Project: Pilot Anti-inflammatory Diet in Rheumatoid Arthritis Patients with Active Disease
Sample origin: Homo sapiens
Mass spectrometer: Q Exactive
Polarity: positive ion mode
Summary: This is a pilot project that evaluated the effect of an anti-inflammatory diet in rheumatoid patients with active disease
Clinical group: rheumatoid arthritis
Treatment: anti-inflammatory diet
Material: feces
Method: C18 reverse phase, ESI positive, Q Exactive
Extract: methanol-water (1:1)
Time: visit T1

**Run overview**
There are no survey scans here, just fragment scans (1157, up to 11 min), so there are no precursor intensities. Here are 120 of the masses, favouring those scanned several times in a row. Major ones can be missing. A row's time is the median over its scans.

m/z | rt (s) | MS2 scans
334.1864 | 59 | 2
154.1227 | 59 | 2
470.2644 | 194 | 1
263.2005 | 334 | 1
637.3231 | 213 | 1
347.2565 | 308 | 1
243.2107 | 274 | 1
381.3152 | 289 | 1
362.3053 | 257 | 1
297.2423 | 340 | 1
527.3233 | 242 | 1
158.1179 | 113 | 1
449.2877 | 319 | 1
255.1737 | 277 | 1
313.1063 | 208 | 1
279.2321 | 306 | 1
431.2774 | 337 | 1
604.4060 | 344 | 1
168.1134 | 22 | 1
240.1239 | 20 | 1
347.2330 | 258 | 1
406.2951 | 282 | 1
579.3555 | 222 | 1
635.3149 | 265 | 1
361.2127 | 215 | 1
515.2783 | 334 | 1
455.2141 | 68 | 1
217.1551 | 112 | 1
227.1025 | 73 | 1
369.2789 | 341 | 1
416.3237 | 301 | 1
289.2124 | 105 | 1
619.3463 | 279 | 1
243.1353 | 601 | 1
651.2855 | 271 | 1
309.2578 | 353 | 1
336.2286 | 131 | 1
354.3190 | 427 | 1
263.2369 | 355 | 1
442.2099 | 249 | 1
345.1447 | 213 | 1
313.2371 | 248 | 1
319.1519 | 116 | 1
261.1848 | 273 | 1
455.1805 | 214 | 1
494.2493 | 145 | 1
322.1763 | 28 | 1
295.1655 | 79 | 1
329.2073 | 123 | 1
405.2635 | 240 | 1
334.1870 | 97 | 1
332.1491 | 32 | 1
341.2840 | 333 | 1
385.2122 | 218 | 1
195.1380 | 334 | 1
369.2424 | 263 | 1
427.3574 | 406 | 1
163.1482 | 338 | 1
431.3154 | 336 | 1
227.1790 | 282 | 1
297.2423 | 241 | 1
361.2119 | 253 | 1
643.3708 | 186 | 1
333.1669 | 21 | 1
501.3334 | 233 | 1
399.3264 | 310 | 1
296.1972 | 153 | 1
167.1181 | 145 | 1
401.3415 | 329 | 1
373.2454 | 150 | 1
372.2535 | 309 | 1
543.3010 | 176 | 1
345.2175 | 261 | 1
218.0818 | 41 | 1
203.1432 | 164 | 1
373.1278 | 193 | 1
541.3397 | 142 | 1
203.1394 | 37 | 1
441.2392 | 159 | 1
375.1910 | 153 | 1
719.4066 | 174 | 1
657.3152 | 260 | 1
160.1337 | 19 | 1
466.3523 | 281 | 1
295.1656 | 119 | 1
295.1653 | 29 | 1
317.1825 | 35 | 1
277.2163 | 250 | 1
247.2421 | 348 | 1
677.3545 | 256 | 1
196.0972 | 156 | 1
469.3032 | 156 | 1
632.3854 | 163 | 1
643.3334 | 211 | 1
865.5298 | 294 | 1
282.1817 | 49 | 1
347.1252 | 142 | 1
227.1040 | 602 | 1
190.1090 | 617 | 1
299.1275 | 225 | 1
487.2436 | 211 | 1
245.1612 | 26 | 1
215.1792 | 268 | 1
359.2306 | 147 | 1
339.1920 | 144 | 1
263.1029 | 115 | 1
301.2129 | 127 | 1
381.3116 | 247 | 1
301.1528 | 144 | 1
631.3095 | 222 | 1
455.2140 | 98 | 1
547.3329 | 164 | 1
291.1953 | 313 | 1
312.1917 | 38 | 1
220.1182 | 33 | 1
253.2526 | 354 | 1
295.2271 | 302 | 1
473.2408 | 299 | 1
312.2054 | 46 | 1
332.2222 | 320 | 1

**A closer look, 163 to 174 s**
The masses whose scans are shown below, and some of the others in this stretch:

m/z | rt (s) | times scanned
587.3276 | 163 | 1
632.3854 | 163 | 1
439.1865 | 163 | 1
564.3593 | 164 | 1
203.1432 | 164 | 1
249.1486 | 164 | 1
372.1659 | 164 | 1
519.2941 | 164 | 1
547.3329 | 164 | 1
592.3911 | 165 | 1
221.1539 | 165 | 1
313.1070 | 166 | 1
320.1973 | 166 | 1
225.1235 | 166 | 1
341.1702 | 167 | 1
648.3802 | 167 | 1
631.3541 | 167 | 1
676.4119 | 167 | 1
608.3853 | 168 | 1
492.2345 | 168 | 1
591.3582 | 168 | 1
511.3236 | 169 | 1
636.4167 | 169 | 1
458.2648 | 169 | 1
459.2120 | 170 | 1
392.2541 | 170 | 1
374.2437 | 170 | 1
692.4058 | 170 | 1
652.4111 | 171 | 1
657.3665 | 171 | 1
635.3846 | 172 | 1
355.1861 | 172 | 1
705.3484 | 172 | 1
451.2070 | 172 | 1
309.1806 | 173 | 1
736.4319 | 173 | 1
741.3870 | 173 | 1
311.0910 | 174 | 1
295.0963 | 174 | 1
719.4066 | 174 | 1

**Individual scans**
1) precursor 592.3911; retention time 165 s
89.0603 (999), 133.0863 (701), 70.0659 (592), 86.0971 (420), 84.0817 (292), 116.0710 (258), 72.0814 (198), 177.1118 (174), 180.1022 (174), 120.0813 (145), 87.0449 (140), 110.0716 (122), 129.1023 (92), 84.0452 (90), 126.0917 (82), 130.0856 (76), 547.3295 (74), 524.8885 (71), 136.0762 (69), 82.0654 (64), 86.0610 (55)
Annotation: Tentative composition C26H58NO13+. Likely class: Organooxygen compounds. A better scan would help confirm this.
Annotated peaks:
- 180.1022 C10H14NO2+
- 177.1118 C8H17O4+
- 133.0863 C6H13O3+
- 89.0603 C4H9O2+
- 87.0449 C4H7O2+

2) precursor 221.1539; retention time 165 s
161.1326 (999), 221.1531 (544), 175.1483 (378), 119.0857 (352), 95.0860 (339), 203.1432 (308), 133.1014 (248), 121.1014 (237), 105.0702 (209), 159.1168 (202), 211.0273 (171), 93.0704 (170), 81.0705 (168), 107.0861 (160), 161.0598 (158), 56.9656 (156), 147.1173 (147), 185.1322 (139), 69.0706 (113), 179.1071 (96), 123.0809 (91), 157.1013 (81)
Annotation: The ion is C14H21O2+.
Annotated peaks:
- 221.1531 C14H21O2+ (precursor)
- 203.1432 C14H19O+ (loss of H2O)
- 185.1322 C14H17+ (loss of 2 H2O)
- 179.1071 C11H15O2+ (loss of C3H6)
- 175.1483 C13H19+ (loss of CH2O2)
- 161.1326 C12H17+ (loss of C2H4O2)
- 159.1168 C12H15+ (loss of C2H6O2)
- 157.1013 C12H13+
- 147.1173 C11H15+ (loss of C3H6O2)
- 133.1014 C10H13+ (loss of C4H8O2)
- 123.0809 C8H11O+ (loss of C6H10O)
- 121.1014 C9H13+
- 119.0857 C9H11+
- 107.0861 C8H11+
- 105.0702 C8H9+
- 95.0860 C7H11+
- 93.0704 C7H9+
- 81.0705 C6H9+
- 69.0706 C5H9+

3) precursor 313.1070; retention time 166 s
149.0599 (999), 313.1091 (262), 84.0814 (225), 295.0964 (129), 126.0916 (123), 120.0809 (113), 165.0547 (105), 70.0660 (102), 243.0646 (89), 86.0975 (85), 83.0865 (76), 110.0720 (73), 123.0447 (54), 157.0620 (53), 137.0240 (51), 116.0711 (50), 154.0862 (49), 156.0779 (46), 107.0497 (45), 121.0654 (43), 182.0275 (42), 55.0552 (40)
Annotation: Losses from the precursor: H2O to 295.0964. Low-mass fragments fit 126.0916 C7H12NO+, 123.0447 C7H7O2+, 120.0809 C8H10N+, 116.0711 C5H10NO2+, 84.0814 C5H10N+, 70.0660 C4H8N+. Tentative formulas, best first: C10H21N2O7S+ 0.08. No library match.

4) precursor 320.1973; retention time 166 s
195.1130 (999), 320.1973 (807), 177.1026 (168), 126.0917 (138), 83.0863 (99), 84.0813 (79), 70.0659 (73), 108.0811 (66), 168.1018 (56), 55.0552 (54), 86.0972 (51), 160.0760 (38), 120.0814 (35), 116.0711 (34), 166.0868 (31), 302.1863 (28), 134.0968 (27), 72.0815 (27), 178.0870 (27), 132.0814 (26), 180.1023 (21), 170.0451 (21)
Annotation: Tentative composition C17H26N3O3+. This ion alone may not settle the call.
Annotated peaks:
- 320.1973 C17H26N3O3+ (precursor)
- 195.1130 C10H15N2O2+
- 177.1026 C10H13N2O+
- 168.1018 C9H14NO2+
- 126.0917 C7H12NO+
- 108.0811 C7H10N+
- 86.0972 C5H12N+
- 84.0813 C5H10N+
- 83.0863 C6H11+
- 70.0659 C4H8N+
- 55.0552 C4H7+

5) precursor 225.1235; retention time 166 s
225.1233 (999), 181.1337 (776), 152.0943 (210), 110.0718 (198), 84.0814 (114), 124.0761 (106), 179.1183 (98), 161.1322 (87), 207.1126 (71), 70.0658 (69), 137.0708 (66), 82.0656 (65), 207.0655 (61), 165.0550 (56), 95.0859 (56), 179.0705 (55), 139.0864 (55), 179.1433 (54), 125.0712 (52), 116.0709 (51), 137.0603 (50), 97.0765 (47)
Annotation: Tentative composition C11H17N2O3+. This spectrum alone may not be enough to confirm it.
Annotated peaks:
- 225.1233 C11H17N2O3+ (precursor)
- 207.1126 C11H15N2O2+ (loss of H2O)
- 181.1337 C10H17N2O+ (loss of CO2)
- 179.1183 C10H15N2O+ (loss of CH2O2)
- 179.0705 C10H11O3+ (loss of CH6N2)
- 165.0550 C9H9O3+ (loss of C2H8N2)
- 152.0943 C8H12N2O+•
- 139.0864 C7H11N2O+ (loss of C4H6O2)
- 137.0708 C7H9N2O+ (loss of C4H8O2)
- 137.0603 C8H9O2+ (loss of C3H8N2O)
- 125.0712 C6H9N2O+
- 124.0761 C7H10NO+
- 116.0709 C5H10NO2+
- 97.0765 C5H9N2+
- 95.0859 C7H11+
- 84.0814 C5H10N+
- 82.0656 C5H8N+
- 70.0658 C4H8N+

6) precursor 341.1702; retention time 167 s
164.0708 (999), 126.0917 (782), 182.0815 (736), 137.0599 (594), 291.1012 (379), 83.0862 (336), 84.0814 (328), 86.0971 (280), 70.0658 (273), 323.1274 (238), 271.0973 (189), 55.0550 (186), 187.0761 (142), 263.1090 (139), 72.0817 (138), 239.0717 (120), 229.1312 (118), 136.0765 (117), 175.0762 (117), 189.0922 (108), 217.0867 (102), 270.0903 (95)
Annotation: Tentative composition C16H25N2O6+. This spectrum alone may not be enough to confirm it.
Annotated peaks:
- 217.0867 C13H13O3+
- 189.0922 C12H13O2+
- 187.0761 C12H11O2+
- 182.0815 C9H12NO3+
- 175.0762 C11H11O2+
- 164.0708 C9H10NO2+
- 137.0599 C8H9O2+
- 136.0765 C8H10NO+
- 126.0917 C7H12NO+
- 86.0971 C5H12N+
- 84.0814 C5H10N+
- 83.0862 C6H11+
- 72.0817 C4H10N+
- 70.0658 C4H8N+
- 55.0550 C4H7+

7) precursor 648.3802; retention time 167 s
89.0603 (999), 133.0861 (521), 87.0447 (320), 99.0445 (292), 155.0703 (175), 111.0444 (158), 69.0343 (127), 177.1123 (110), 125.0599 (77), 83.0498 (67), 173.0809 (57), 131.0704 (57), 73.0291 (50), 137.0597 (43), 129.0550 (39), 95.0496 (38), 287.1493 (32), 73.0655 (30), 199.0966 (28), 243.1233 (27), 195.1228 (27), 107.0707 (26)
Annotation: C28H58NO15+; most likely C28H54O15 as [M+NH4]+. No structure assigned.
Ranked candidates for C28H54O15 [M+NH4]+:
- OCCOCCOCCOCCOCCOCCOC1COC2C(OCCOCCOCCOCCOCCO)COC12 (in silico), p=14%
- something else, p=86%
Annotated peaks:
- 177.1123 C8H17O4+
- 173.0809 C8H13O4+
- 155.0703 C8H11O3+
- 137.0597 C8H9O2+
- 133.0861 C6H13O3+
- 131.0704 C6H11O3+
- 125.0599 C7H9O2+
- 111.0444 C6H7O2+
- 99.0445 C5H7O2+
- 89.0603 C4H9O2+
- 87.0447 C4H7O2+
- 83.0498 C5H7O+
- 73.0291 C3H5O2+
- 69.0343 C4H5O+

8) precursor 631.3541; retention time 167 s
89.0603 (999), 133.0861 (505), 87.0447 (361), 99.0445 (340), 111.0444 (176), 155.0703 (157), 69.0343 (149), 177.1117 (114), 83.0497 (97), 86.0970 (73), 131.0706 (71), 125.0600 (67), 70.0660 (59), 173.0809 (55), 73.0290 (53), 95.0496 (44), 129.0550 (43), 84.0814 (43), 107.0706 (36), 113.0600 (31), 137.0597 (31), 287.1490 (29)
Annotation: Appears at about the same time as scan 7, and the two masses fit one molecule, C28H54O15, as [M+NH4]+ there and [M+H]+ here. So this ion is probably C28H55O15+.
Annotated peaks:
- 177.1117 C8H17O4+
- 173.0809 C8H13O4+
- 155.0703 C8H11O3+
- 133.0861 C6H13O3+
- 131.0706 C6H11O3+
- 129.0550 C6H9O3+
- 125.0600 C7H9O2+
- 111.0444 C6H7O2+
- 99.0445 C5H7O2+
- 95.0496 C6H7O+
- 89.0603 C4H9O2+
- 87.0447 C4H7O2+
- 83.0497 C5H7O+
- 73.0290 C3H5O2+
- 69.0343 C4H5O+

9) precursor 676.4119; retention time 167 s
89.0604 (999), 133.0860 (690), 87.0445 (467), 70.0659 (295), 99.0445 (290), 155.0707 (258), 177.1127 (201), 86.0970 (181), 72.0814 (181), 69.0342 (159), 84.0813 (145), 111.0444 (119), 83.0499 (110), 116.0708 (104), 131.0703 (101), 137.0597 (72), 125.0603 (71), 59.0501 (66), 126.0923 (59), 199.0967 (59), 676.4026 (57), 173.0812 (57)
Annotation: The ion is C30H62NO15+. This ion alone may not settle the call.
Annotated peaks:
- 199.0967 C10H15O4+
- 177.1127 C8H17O4+
- 173.0812 C8H13O4+
- 155.0707 C8H11O3+
- 137.0597 C8H9O2+
- 133.0860 C6H13O3+
- 131.0703 C6H11O3+
- 126.0923 C7H12NO+
- 125.0603 C7H9O2+
- 116.0708 C5H10NO2+
- 111.0444 C6H7O2+
- 99.0445 C5H7O2+
- 89.0604 C4H9O2+
- 87.0445 C4H7O2+
- 86.0970 C5H12N+
- 84.0813 C5H10N+
- 83.0499 C5H7O+
- 72.0814 C4H10N+
- 70.0659 C4H8N+
- 69.0342 C4H5O+
- 59.0501 C3H7O+

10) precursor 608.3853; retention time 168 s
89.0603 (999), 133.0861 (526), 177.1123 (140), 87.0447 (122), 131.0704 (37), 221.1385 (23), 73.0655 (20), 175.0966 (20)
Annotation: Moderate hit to HO-PEG13-OH, OCCOCCOCCOCCOCCOCCOCCOCCOCCOCCOCCOCCOCCO; C26H54O14 as [M+NH4]+. The formula is firmer than the structure.
Annotated peaks:
- 221.1385 C10H21O5+
- 177.1123 C8H17O4+
- 133.0861 C6H13O3+
- 89.0603 C4H9O2+
- 87.0447 C4H7O2+
- 73.0655 C4H9O+

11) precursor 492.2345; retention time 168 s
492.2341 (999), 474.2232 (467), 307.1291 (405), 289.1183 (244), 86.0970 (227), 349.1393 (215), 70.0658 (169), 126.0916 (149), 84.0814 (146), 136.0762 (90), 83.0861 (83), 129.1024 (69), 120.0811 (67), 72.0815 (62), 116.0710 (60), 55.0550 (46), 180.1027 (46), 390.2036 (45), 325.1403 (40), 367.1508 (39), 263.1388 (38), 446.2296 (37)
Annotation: Tentative formulas, best first: C24H34N3O8+ 0.83. The first would be C24H33N3O8 as [M+H]+. Under C24H34N3O8+: assigned ions: 474.2232 C24H32N3O7+, 446.2296 C23H32N3O6+, 390.2036 C20H28N3O5+, 367.1508 C17H23N2O7+, 349.1393 C17H21N2O6+, 325.1403 C15H21N2O6+, 307.1291 C15H19N2O5+, 289.1183 C15H17N2O4+, 263.1388 C14H19N2O3+, 180.1027 C10H14NO2+, 136.0762 C8H10NO+, 129.1024 C6H13N2O+, 126.0916 C7H12NO+, 120.0811 C8H10N+, 116.0710 C5H10NO2+, 86.0970 C5H12N+, 84.0814 C5H10N+, 83.0861 C6H11+, 72.0815 C4H10N+, 70.0658 C4H8N+, 55.0550 C4H7+. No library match.

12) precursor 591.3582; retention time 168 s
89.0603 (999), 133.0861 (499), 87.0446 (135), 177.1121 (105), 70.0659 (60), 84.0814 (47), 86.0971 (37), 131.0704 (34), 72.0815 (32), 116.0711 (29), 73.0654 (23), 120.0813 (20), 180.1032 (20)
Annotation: Appears at about the same time as scan 10, and together they fit one molecule, C26H54O14, as [M+NH4]+ there and [M+H]+ here. [M+H]+ of C26H54O14. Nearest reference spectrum HO-PEG13-OH, OCCOCCOCCOCCOCCOCCOCCOCCOCCOCCOCCOCCOCCO; the fit is partial, so an isomer is as likely.
Annotated peaks:
- 177.1121 C8H17O4+
- 133.0861 C6H13O3+
- 131.0704 C6H11O3+
- 89.0603 C4H9O2+
- 87.0446 C4H7O2+

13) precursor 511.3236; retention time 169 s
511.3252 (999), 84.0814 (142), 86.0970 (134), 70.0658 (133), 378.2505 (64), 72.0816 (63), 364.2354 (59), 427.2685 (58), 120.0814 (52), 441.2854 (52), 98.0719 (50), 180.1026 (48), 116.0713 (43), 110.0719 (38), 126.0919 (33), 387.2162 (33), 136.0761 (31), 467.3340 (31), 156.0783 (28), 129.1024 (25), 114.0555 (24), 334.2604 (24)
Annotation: Losses from the precursor: CO2 to 467.3340. Low-mass fragments fit 136.0761 C8H10NO+, 129.1024 C6H13N2O+, 126.0919 C7H12NO+, 120.0814 C8H10N+, 116.0713 C5H10NO2+, 114.0555 C5H8NO2+, 86.0970 C5H12N+, 84.0814 C5H10N+, 72.0816 C4H10N+, 70.0658 C4H8N+. Tentative formulas, best first: C24H43N6O6+ 0.09. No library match.

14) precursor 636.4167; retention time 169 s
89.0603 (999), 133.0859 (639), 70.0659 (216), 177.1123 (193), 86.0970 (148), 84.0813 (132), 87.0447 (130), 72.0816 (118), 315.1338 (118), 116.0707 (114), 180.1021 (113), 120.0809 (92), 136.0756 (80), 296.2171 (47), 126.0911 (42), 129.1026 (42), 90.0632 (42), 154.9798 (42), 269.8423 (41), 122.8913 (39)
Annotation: Tentative composition C28H62NO14+. Likely class: Organooxygen compounds.
Annotated peaks:
- 180.1021 C10H14NO2+
- 177.1123 C8H17O4+
- 133.0859 C6H13O3+
- 89.0603 C4H9O2+
- 87.0447 C4H7O2+

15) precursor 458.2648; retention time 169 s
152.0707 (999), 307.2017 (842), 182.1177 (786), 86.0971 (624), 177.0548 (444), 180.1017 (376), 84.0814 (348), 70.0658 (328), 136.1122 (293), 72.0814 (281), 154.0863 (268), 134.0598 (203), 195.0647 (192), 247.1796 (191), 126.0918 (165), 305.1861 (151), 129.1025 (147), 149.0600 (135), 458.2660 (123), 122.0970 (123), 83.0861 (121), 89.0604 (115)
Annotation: Tentative composition C25H36N3O5+.
Annotated peaks:
- 458.2660 C25H36N3O5+ (precursor)
- 307.2017 C17H27N2O3+
- 305.1861 C17H25N2O3+
- 182.1177 C10H16NO2+
- 180.1017 C10H14NO2+
- 177.0548 C10H9O3+
- 154.0863 C8H12NO2+
- 152.0707 C8H10NO2+
- 149.0600 C9H9O2+
- 136.1122 C9H14N+
- 134.0598 C8H8NO+
- 129.1025 C6H13N2O+
- 126.0918 C7H12NO+
- 122.0970 C8H12N+
- 86.0971 C5H12N+
- 84.0814 C5H10N+
- 83.0861 C6H11+
- 72.0814 C4H10N+
- 70.0658 C4H8N+

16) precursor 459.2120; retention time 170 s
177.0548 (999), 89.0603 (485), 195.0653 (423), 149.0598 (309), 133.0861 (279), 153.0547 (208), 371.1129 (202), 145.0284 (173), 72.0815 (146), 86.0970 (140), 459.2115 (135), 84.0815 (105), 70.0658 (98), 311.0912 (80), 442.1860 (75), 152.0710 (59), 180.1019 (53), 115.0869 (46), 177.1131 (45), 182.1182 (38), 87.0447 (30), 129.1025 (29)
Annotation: Tentative composition C24H31N2O7+.
Annotated peaks:
- 459.2115 C24H31N2O7+ (precursor)
- 442.1860 C24H28NO7+ (loss of NH3)
- 371.1129 C20H19O7+ (loss of C4H12N2)
- 311.0912 C18H15O5+
- 195.0653 C10H11O4+
- 180.1019 C10H14NO2+
- 177.0548 C10H9O3+
- 153.0547 C8H9O3+
- 152.0710 C8H10NO2+
- 149.0598 C9H9O2+
- 145.0284 C9H5O2+
- 115.0869 C5H11N2O+
- 86.0970 C5H12N+
- 84.0815 C5H10N+
- 72.0815 C4H10N+
- 70.0658 C4H8N+

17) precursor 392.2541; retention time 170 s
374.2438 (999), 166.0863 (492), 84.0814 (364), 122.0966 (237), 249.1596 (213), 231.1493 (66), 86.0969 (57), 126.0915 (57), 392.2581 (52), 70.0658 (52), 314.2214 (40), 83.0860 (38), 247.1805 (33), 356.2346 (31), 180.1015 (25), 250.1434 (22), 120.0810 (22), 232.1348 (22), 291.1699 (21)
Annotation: Tentative composition C21H34N3O4+. This spectrum alone may not be enough to confirm it.
Annotated peaks:
- 392.2581 C21H34N3O4+ (precursor)
- 374.2438 C21H32N3O3+ (loss of H2O)
- 249.1596 C14H21N2O2+
- 231.1493 C14H19N2O+
- 166.0863 C9H12NO2+
- 126.0915 C7H12NO+
- 122.0966 C8H12N+
- 86.0969 C5H12N+
- 84.0814 C5H10N+
- 70.0658 C4H8N+

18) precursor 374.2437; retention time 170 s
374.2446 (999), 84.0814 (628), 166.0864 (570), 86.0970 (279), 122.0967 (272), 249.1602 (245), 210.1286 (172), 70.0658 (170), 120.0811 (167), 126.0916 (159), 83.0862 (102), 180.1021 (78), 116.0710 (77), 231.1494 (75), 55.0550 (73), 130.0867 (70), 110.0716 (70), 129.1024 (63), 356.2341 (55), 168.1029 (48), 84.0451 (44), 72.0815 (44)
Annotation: Tentative composition C21H32N3O3+. This ion alone may not settle the call.
Annotated peaks:
- 374.2446 C21H32N3O3+ (precursor)
- 356.2341 C21H30N3O2+ (loss of H2O)
- 249.1602 C14H21N2O2+
- 231.1494 C14H19N2O+
- 210.1286 C15H16N+
- 180.1021 C10H14NO2+
- 168.1029 C9H14NO2+
- 166.0864 C9H12NO2+
- 130.0867 C6H12NO2+
- 129.1024 C6H13N2O+
- 126.0916 C7H12NO+
- 122.0967 C8H12N+
- 120.0811 C8H10N+
- 116.0710 C5H10NO2+
- 110.0716 C5H8N3+
- 86.0970 C5H12N+
- 84.0814 C5H10N+
- 84.0451 C4H6NO+
- 83.0862 C6H11+
- 72.0815 C4H10N+
- 70.0658 C4H8N+
- 55.0550 C4H7+

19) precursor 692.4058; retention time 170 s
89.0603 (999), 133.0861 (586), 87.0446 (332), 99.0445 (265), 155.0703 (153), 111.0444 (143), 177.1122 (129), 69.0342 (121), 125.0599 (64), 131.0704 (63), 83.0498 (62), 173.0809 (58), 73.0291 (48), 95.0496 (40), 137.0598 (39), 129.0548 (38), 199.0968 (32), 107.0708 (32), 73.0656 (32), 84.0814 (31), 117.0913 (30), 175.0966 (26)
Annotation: C30H62NO16+; most likely C30H58O16 as [M+NH4]+. No structure assigned.
Annotated peaks:
- 177.1122 C8H17O4+
- 173.0809 C8H13O4+
- 155.0703 C8H11O3+
- 133.0861 C6H13O3+
- 131.0704 C6H11O3+
- 125.0599 C7H9O2+
- 111.0444 C6H7O2+
- 99.0445 C5H7O2+
- 95.0496 C6H7O+
- 89.0603 C4H9O2+
- 87.0446 C4H7O2+
- 83.0498 C5H7O+
- 73.0291 C3H5O2+
- 69.0342 C4H5O+

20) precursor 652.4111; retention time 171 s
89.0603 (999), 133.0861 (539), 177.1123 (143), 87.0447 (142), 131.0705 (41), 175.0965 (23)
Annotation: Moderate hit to HO-PEG14-OH, OCCOCCOCCOCCOCCOCCOCCOCCOCCOCCOCCOCCOCCOCCO; C28H58O15 as [M+NH4]+. The formula is firmer than the structure.
Annotated peaks:
- 177.1123 C8H17O4+
- 175.0965 C8H15O4+
- 133.0861 C6H13O3+
- 131.0705 C6H11O3+
- 89.0603 C4H9O2+
- 87.0447 C4H7O2+

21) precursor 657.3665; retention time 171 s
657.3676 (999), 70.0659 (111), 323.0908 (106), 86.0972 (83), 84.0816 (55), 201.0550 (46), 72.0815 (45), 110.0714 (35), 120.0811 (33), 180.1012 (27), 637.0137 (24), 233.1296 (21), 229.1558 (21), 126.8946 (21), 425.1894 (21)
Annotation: Elutes with scan 20, and the two masses fit one molecule, C28H58O15, as [M+NH4]+ there and [M+Na]+ here. Going by this scan only: Low-mass fragments fit 120.0811 C8H10N+, 110.0714 C5H8N3+, 86.0972 C5H12N+, 84.0816 C5H10N+, 72.0815 C4H10N+, 70.0659 C4H8N+. No formula scored well. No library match.

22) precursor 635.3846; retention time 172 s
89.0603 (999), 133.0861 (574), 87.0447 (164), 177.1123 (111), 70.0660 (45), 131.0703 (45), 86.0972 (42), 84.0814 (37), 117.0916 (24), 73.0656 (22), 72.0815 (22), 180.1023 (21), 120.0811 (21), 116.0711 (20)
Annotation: Comes out with scan 20, and the two masses fit one molecule, C28H58O15, as [M+NH4]+ there and [M+H]+ here. Likely HO-PEG14-OH, OCCOCCOCCOCCOCCOCCOCCOCCOCCOCCOCCOCCOCCOCCO (C28H58O15, [M+H]+). Likely class: Organooxygen compounds.
Ranked candidates for C28H58O15 [M+H]+:
- HO-PEG14-OH, OCCOCCOCCOCCOCCOCCOCCOCCOCCOCCOCCOCCOCCOCCO, p=83%
- something else, p=17%
Annotated peaks:
- 177.1123 C8H17O4+
- 133.0861 C6H13O3+
- 131.0703 C6H11O3+
- 89.0603 C4H9O2+
- 87.0447 C4H7O2+

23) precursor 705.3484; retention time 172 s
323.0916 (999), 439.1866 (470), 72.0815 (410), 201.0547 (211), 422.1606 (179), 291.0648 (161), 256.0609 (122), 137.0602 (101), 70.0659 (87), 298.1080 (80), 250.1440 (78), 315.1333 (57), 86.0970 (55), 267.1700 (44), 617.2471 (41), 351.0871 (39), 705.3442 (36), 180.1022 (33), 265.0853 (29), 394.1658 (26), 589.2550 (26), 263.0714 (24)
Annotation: Tentative composition C38H49N4O9+.
Annotated peaks:
- 705.3442 C38H49N4O9+ (precursor)
- 439.1866 C24H27N2O6+
- 422.1606 C24H24NO6+
- 323.0916 C19H15O5+
- 315.1333 C17H19N2O4+
- 298.1080 C17H16NO4+
- 267.1700 C14H23N2O3+
- 256.0609 C14H10NO4+
- 250.1440 C14H20NO3+
- 201.0547 C12H9O3+
- 137.0602 C8H9O2+
- 86.0970 C5H12N+
- 72.0815 C4H10N+
- 70.0659 C4H8N+

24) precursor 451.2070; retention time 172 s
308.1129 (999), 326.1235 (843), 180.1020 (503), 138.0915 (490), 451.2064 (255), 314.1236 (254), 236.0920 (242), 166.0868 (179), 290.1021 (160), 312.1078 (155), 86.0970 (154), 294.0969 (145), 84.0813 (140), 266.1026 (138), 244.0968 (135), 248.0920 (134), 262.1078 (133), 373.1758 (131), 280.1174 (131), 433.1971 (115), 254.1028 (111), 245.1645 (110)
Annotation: Tentative composition C22H31N2O8+. This ion alone may not settle the call.
Annotated peaks:
- 451.2064 C22H31N2O8+ (precursor)
- 433.1971 C22H29N2O7+ (loss of H2O)
- 373.1758 C20H25N2O5+ (loss of C2H6O3)
- 326.1235 C15H20NO7+
- 314.1236 C14H20NO7+
- 312.1078 C14H18NO7+
- 308.1129 C15H18NO6+
- 294.0969 C14H16NO6+
- 290.1021 C15H16NO5+
- 280.1174 C14H18NO5+
- 266.1026 C13H16NO5+
- 262.1078 C14H16NO4+
- 254.1028 C12H16NO5+
- 248.0920 C13H14NO4+
- 245.1645 C15H21N2O+
- 244.0968 C14H14NO3+
- 236.0920 C12H14NO4+
- 180.1020 C10H14NO2+
- 166.0868 C9H12NO2+
- 138.0915 C8H12NO+
- 86.0970 C5H12N+
- 84.0813 C5H10N+

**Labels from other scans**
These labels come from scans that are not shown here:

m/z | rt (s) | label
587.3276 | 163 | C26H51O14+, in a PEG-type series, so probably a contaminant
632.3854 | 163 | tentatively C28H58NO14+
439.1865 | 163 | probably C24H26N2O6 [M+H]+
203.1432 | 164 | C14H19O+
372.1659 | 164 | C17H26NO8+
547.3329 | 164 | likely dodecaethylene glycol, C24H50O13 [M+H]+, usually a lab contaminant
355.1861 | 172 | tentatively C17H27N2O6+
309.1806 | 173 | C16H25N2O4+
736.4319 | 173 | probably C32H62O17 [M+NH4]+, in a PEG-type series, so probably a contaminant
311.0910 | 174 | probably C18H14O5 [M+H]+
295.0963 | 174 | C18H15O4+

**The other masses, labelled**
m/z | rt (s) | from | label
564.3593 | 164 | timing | probably [M+NH4]+ of the molecule that gives 547.3329 (likely dodecaethylene glycol), usually a lab contaminant
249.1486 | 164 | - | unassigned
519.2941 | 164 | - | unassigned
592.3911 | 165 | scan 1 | tentatively C26H58NO13+
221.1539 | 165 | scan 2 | C14H21O2+
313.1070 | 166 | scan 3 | unassigned
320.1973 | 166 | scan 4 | tentatively C17H26N3O3+
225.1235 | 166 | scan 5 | tentatively C11H17N2O3+
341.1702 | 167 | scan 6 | tentatively C16H25N2O6+
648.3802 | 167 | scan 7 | probably C28H54O15 [M+NH4]+, in a PEG-type series, so probably a contaminant
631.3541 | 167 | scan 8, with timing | probably [M+H]+ of the molecule that gives 648.3802 (C28H54O15), in a PEG-type series, so probably a contaminant
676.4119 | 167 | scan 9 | probably C30H62NO15+
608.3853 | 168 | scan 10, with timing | probably [M+NH4]+ of the molecule that gives 591.3582 (tentatively HO-PEG13-OH or an isomer), usually a lab contaminant
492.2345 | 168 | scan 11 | unassigned
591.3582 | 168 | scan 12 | tentatively HO-PEG13-OH or an isomer, C26H54O14 [M+H]+, usually a lab contaminant
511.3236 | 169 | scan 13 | unassigned
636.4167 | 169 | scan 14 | tentatively C28H62NO14+
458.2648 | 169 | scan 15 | tentatively C25H36N3O5+
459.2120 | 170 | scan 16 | tentatively C24H31N2O7+
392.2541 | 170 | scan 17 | tentatively C21H34N3O4+
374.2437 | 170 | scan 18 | tentatively C21H32N3O3+
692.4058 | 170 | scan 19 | probably C30H58O16 [M+NH4]+, in a PEG-type series, so probably a contaminant
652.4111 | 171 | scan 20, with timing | probably [M+NH4]+ of the molecule that gives 635.3846 (likely HO-PEG14-OH), usually a lab contaminant
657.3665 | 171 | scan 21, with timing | probably [M+Na]+ of the molecule that gives 635.3846 (likely HO-PEG14-OH), usually a lab contaminant
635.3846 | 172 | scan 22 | likely HO-PEG14-OH, C28H58O15 [M+H]+, usually a lab contaminant
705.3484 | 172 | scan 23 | tentatively C38H49N4O9+
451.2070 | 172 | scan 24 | tentatively C22H31N2O8+
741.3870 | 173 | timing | probably [M+Na]+ of the molecule that gives 736.4319 (C32H62O17), in a PEG-type series, so probably a contaminant
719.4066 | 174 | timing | probably [M+H]+ of the molecule that gives 736.4319 (C32H62O17), in a PEG-type series, so probably a contaminant

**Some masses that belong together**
- At 164 s, 2 masses probably come from one molecule, likely dodecaethylene glycol (C24H50O13), usually a lab contaminant: 547.3329 [M+H]+ and 564.3593 [M+NH4]+.
- At 167 s, 2 masses probably come from one molecule, C28H54O15, in a PEG-type series, so probably a contaminant: 648.3802 [M+NH4]+ and 631.3541 [M+H]+.
- At 168 s, 2 masses probably come from one molecule, tentatively HO-PEG13-OH or an isomer (C26H54O14), usually a lab contaminant: 591.3582 [M+H]+ and 608.3853 [M+NH4]+.
- At 172 s, 3 masses probably come from one molecule, likely HO-PEG14-OH (C28H58O15), usually a lab contaminant: 635.3846 [M+H]+, 657.3665 [M+Na]+ and 652.4111 [M+NH4]+.
- At 173 s, 3 masses probably come from one molecule, C32H62O17, in a PEG-type series, so probably a contaminant: 736.4319 [M+NH4]+, 719.4066 [M+H]+ and 741.3870 [M+Na]+.